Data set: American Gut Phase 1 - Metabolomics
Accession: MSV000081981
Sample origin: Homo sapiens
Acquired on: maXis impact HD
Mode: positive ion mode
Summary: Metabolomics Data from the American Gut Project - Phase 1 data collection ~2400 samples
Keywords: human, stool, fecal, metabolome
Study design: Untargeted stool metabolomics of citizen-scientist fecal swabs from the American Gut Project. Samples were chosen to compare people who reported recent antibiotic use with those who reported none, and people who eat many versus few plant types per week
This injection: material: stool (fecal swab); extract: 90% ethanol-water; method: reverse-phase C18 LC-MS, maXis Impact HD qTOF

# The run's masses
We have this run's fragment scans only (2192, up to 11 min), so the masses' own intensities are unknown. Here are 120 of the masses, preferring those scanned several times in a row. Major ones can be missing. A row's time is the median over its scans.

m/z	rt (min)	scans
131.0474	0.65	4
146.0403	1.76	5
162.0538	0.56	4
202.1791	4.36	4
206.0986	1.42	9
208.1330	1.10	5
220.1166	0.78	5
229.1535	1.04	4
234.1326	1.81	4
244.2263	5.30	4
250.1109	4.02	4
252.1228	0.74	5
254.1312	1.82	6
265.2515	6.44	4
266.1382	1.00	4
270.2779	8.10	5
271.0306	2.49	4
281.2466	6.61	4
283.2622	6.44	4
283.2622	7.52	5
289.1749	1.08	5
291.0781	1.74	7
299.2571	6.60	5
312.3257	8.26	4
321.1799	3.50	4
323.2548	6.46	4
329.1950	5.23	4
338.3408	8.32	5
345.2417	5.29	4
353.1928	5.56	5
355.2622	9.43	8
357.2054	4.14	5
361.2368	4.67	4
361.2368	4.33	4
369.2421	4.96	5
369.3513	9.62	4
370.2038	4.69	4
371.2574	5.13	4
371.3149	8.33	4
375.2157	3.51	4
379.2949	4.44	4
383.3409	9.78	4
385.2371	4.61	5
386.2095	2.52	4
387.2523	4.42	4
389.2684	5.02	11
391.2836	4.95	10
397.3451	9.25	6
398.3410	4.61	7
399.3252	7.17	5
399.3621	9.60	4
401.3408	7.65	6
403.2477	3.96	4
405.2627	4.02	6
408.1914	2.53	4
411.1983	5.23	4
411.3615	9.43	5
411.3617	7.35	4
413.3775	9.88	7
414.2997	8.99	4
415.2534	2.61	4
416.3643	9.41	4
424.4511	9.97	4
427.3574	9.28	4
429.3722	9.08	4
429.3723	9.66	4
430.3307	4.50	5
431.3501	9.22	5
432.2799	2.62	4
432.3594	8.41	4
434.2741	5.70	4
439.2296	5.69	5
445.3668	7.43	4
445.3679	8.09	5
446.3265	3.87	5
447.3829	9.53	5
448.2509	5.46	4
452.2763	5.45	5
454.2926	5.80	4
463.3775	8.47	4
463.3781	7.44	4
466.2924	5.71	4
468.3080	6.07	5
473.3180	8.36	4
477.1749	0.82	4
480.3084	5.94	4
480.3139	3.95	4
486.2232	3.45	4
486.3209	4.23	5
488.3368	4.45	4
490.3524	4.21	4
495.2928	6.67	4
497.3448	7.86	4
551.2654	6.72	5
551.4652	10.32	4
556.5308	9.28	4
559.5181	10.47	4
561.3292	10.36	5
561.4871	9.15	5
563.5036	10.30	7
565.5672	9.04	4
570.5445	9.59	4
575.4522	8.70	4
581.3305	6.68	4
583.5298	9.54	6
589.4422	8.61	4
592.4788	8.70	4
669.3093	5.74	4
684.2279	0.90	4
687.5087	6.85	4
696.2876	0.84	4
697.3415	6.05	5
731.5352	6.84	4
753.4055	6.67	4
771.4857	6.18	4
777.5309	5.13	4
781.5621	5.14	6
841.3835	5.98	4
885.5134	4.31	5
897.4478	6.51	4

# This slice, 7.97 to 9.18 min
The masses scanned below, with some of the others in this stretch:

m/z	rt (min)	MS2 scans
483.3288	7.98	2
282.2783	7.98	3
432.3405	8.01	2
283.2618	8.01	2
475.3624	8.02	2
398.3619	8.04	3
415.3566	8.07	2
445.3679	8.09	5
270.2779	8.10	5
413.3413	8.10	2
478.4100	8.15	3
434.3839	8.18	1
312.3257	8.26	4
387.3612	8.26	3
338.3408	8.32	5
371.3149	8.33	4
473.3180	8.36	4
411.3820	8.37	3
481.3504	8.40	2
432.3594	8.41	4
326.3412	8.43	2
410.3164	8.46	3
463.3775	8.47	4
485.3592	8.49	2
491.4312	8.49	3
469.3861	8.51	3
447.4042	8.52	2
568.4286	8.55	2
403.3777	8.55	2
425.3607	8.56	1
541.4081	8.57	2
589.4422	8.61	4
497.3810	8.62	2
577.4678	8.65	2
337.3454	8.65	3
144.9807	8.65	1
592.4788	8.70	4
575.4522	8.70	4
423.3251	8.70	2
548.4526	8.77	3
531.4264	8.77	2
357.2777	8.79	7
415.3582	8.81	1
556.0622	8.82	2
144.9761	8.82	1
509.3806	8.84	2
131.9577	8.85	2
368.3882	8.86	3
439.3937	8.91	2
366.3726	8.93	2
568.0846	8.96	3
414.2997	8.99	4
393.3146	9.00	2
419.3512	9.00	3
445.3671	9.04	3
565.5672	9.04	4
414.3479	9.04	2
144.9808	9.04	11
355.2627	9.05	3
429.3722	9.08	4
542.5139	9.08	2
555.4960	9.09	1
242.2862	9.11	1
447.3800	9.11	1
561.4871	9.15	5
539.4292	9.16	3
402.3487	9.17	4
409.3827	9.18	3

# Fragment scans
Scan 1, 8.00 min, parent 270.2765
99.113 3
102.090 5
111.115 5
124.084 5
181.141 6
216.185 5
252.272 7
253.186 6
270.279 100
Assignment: Tentative composition C17H36NO+. This scan alone may not settle the call.

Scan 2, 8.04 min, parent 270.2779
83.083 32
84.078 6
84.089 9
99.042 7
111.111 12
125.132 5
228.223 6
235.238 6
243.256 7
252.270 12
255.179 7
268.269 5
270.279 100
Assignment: Tentative composition C17H36NO+.

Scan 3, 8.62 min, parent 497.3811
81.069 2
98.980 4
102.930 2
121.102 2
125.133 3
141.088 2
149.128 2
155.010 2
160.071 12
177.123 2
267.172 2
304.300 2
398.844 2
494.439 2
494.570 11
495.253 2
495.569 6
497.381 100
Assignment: By mass alone: 125.133 C9H17+, 81.069 C6H9+.

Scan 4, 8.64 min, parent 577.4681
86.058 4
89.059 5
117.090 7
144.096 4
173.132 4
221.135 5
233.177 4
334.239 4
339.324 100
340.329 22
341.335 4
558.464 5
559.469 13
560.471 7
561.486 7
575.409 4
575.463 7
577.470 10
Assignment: Likely formula C32H64O8 ([M+H]+, ion C32H65O8+). Confidence 0.84.
Peak assignments: 339.324: C22H43O2+; 221.135: C10H21O5+; 117.090: C6H13O2+
Structure candidates for C32H64O8 [M+H]+, most likely first: CCCCCCCCCCCCCCCCCC(=O)OCCCCOCCOCCOCCOCCOCCO (0.11); CCCCCCCCCCCCCCCCCCCC(=O)OCCOCCOCCOCCOCCOCCO (in silico) (0.10); other (0.79)

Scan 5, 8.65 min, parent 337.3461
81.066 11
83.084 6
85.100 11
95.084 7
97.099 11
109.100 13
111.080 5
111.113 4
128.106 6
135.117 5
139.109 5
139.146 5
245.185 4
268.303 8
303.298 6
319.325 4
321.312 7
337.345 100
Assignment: Tentative composition C23H45O+.

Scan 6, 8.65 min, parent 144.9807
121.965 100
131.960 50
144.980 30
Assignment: Likely inorganic or metal-containing ion. Confidence 0.80.

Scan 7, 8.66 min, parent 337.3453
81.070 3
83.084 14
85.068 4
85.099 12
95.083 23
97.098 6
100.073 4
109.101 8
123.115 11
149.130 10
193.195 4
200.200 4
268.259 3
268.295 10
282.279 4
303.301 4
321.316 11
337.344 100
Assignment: Tentative composition C23H45O+.

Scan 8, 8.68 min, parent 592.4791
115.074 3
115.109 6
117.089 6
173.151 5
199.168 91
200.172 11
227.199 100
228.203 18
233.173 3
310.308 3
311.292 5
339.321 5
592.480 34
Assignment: Tentative composition C32H66NO8+. This ion alone may not settle the call. Confidence 0.73.
Peak assignments: 592.480: C32H66NO8+ precursor; 339.321: C22H43O2+; 311.292: C20H39O2+; 227.199: C14H27O2+; 199.168: C12H23O2+; 173.151: C10H21O2+; 117.089: C6H13O2+

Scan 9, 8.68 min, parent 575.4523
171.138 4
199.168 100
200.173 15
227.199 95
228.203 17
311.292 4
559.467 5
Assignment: Likely CCCCCCCCCCCC(=O)OCCOCCOCCOCCOCCOC(=O)CCCCCCCCC or a close isomer (C32H62O8, [M+H]+). Confidence 0.71. Likely class: Glycerolipids.
Peak assignments: 311.292: C20H39O2+; 227.199: C14H27O2+; 199.168: C12H23O2+

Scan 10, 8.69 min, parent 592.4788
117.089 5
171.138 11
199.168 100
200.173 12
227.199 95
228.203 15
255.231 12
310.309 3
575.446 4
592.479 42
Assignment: Elutes with scan 9, and together they fit one molecule, C32H62O8, as [M+H]+ there and [M+NH4]+ here. The ion is then C32H66NO8+.
Peak assignments: 592.479: C32H66NO8+ precursor; 255.231: C16H31O2+; 227.199: C14H27O2+; 199.168: C12H23O2+; 117.089: C6H13O2+

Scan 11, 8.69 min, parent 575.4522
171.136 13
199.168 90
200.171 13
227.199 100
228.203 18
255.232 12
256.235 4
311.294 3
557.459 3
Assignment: Likely CCCCCCCCCCCC(=O)OCCOCCOCCOCCOCCOC(=O)CCCCCCCCC or a close isomer (C32H62O8, [M+H]+). Confidence 0.71.
Peak assignments: 227.199: C14H27O2+; 199.168: C12H23O2+; 171.136: C10H19O2+

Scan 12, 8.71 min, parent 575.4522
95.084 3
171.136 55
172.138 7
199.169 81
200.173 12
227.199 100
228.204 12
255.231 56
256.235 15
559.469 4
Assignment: Tentatively CCCCCCCCCCCC(=O)OCCOCCOCCOCCOCCOC(=O)CCCCCCCCC or a related isomer (C32H62O8, [M+H]+). Confidence 0.70. Likely class: Glycerolipids.
Peak assignments: 255.231: C16H31O2+; 227.199: C14H27O2+; 199.169: C12H23O2+; 171.136: C10H19O2+

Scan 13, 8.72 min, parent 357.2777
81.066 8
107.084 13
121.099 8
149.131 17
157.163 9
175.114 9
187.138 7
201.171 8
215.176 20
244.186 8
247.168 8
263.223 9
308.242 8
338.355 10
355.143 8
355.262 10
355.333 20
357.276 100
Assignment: Tentative composition C24H37O2+.

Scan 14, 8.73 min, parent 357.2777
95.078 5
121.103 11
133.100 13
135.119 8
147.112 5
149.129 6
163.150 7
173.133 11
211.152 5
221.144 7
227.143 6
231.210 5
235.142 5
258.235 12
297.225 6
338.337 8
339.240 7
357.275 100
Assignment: Tentative composition C24H37O2+.

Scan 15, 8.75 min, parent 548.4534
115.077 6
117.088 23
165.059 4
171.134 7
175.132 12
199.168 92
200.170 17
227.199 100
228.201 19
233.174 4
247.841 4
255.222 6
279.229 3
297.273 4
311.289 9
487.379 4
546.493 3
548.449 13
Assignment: Ion formula C30H62NO7+; adduct and structure open. This scan alone may not settle the call. Confidence 0.91.
Peak assignments: 548.449: C30H62NO7+ precursor; 227.199: C14H27O2+; 199.168: C12H23O2+; 175.132: C9H19O3+

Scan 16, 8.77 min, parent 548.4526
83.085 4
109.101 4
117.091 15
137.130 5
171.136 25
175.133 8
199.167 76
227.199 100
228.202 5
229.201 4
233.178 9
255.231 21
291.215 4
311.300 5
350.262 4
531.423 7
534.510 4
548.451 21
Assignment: Ion formula C30H62NO7+; adduct and structure open. This scan alone may not settle the call. Confidence 0.91.
Peak assignments: 548.451: C30H62NO7+ precursor; 531.423: C30H59O7+ (NH3 lost); 291.215: C15H31O5+; 255.231: C16H31O2+; 227.199: C14H27O2+; 199.167: C12H23O2+; 171.136: C10H19O2+; 137.130: C10H17+; 117.091: C6H13O2+; 109.101: C8H13+; 83.085: C6H11+

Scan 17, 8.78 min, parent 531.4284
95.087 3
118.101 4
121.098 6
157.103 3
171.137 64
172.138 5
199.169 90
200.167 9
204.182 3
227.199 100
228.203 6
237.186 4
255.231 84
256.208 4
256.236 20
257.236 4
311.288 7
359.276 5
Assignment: Tentative composition C30H59O7+. Confidence 0.59.
Peak assignments: 359.276: C20H39O5+ (C10H20O2 lost); 255.231: C16H31O2+; 227.199: C14H27O2+; 199.169: C12H23O2+; 171.137: C10H19O2+

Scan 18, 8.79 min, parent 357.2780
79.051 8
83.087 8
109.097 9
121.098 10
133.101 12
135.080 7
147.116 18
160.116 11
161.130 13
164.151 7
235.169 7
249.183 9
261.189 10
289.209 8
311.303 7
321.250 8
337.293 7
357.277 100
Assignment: Tentative composition C24H37O2+.

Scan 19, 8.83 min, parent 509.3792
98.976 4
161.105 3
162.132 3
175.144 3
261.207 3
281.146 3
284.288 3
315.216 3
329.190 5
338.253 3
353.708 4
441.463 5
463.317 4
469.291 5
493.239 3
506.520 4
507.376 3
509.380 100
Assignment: Tentative composition C30H53O6+. This scan alone may not settle the call.

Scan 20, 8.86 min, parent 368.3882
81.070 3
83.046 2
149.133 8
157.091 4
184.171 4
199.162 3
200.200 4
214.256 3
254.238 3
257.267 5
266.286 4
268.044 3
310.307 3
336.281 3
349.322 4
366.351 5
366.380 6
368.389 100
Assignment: Tentative composition C24H50NO+. This scan alone may not settle the call.

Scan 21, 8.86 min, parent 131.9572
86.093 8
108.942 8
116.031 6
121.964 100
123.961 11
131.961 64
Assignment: Likely inorganic or metal-containing ion. This scan alone may not settle the call. Confidence 0.66.

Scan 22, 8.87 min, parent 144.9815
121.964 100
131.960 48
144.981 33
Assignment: Likely inorganic or metal-containing ion. Confidence 0.80.

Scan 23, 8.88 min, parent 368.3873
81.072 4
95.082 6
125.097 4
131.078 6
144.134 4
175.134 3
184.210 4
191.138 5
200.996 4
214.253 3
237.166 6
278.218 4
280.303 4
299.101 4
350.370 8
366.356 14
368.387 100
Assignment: Tentative composition C24H50NO+.

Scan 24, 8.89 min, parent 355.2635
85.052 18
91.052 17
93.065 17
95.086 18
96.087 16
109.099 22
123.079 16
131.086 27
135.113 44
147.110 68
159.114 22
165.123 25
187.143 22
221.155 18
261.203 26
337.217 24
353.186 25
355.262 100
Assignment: Tentative composition C24H35O2+. Much of the strong signal is not assigned to this ion.

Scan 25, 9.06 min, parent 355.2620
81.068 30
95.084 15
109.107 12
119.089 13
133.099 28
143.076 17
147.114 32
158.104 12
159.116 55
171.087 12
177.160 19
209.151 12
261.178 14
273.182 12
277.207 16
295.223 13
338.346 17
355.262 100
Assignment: Ion formula C24H35O2+; adduct and structure open.

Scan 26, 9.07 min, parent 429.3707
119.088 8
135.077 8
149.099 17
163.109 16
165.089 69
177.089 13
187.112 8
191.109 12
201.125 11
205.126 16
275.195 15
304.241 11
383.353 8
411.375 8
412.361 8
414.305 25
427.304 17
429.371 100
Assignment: Ion formula C29H49O2+; adduct and structure open.

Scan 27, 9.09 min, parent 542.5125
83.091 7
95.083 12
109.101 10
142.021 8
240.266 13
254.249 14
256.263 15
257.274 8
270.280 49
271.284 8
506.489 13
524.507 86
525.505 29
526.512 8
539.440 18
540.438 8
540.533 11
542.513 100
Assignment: Ion formula C33H68NO4+; adduct and structure open.

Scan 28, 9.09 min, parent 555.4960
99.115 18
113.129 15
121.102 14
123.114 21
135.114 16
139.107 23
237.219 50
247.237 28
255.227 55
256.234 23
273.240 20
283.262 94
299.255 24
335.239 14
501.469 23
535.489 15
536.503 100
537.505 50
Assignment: Tentative composition C34H67O5+. Much of the strong signal is not assigned to this ion.

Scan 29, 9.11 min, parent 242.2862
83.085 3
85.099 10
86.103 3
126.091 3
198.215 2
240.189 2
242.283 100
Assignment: Not annotated.

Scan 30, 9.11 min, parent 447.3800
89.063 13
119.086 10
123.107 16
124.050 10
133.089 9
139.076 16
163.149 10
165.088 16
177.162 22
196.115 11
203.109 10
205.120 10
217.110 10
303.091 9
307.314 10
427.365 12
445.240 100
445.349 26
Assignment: Unknown.

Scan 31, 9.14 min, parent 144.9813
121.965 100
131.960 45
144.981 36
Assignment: Likely inorganic or metal-containing ion. Confidence 0.80.

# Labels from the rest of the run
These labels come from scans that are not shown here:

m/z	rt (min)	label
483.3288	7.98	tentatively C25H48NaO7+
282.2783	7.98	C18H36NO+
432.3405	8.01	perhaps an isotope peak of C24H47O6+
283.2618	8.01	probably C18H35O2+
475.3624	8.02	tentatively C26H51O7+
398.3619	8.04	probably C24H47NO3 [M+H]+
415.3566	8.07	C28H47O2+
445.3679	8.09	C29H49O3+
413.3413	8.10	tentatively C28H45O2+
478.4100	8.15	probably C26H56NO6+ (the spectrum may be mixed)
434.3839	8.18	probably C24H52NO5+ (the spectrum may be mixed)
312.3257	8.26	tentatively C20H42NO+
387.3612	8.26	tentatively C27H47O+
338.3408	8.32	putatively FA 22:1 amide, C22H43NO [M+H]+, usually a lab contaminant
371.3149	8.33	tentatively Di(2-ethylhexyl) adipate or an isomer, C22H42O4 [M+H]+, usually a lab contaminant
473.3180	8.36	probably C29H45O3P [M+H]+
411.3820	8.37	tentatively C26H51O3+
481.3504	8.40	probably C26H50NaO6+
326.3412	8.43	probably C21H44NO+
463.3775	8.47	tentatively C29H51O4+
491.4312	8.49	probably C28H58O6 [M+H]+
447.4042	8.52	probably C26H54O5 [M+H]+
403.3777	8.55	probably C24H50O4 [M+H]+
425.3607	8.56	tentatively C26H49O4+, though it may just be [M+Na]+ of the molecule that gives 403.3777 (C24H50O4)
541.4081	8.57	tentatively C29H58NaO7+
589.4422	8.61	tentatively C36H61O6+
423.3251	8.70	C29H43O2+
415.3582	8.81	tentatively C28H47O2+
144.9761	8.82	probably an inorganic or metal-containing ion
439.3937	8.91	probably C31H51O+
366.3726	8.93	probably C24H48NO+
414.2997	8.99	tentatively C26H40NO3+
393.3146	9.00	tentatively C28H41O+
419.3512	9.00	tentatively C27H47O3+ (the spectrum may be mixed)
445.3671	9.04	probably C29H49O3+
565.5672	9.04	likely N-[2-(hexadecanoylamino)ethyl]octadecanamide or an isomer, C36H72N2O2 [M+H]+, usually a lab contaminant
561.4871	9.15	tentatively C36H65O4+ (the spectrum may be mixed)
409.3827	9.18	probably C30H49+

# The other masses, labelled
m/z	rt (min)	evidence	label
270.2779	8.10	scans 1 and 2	tentatively C17H36NO+
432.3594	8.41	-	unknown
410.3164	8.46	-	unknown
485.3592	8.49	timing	probably [M+K]+ of the molecule that gives 447.4042 (C26H54O5)
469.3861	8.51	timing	probably [M+Na]+ of the molecule that gives 447.4042 (C26H54O5)
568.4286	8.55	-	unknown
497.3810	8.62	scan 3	unknown
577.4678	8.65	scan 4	probably C32H64O8 [M+H]+
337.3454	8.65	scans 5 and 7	tentatively C23H45O+
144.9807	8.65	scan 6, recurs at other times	probably an inorganic or metal-containing ion (perhaps background, or a peak's tail)
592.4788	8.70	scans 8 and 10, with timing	probably [M+NH4]+ of the molecule that gives 575.4522 (C32H62O8), usually a lab contaminant
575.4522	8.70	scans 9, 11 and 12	likely CCCCCCCCCCCC(=O)OCCOCCOCCOCCOCCOC(=O)CCCCCCCCC or an isomer, C32H62O8 [M+H]+, usually a lab contaminant
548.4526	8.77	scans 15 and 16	probably C30H62NO7+
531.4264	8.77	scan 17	tentatively C30H59O7+
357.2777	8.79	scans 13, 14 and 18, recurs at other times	tentatively C24H37O2+ (perhaps background, or a peak's tail)
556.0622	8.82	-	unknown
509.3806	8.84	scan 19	tentatively C30H53O6+
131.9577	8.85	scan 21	probably an inorganic or metal-containing ion
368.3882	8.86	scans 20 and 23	tentatively C24H50NO+
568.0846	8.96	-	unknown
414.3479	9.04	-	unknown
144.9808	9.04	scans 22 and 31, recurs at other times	probably an inorganic or metal-containing ion (perhaps background, or a peak's tail)
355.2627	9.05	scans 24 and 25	tentatively C24H35O2+ (the spectrum may be mixed)
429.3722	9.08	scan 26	probably C29H49O2+
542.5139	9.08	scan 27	probably C33H68NO4+
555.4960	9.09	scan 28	tentatively C34H67O5+ (the spectrum may be mixed)
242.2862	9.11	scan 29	unknown
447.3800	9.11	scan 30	unknown
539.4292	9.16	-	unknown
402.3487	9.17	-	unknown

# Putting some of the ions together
- At 8.52 min, 3 masses probably come from one molecule, C26H54O5: 447.4042 [M+H]+, 469.3861 [M+Na]+ and 485.3592 [M+K]+.
- At 8.70 min, 2 masses probably come from one molecule, likely CCCCCCCCCCCC(=O)OCCOCCOCCOCCOCCOC(=O)CCCCCCCCC or an isomer (C32H62O8), usually a lab contaminant: 575.4522 [M+H]+ and 592.4788 [M+NH4]+.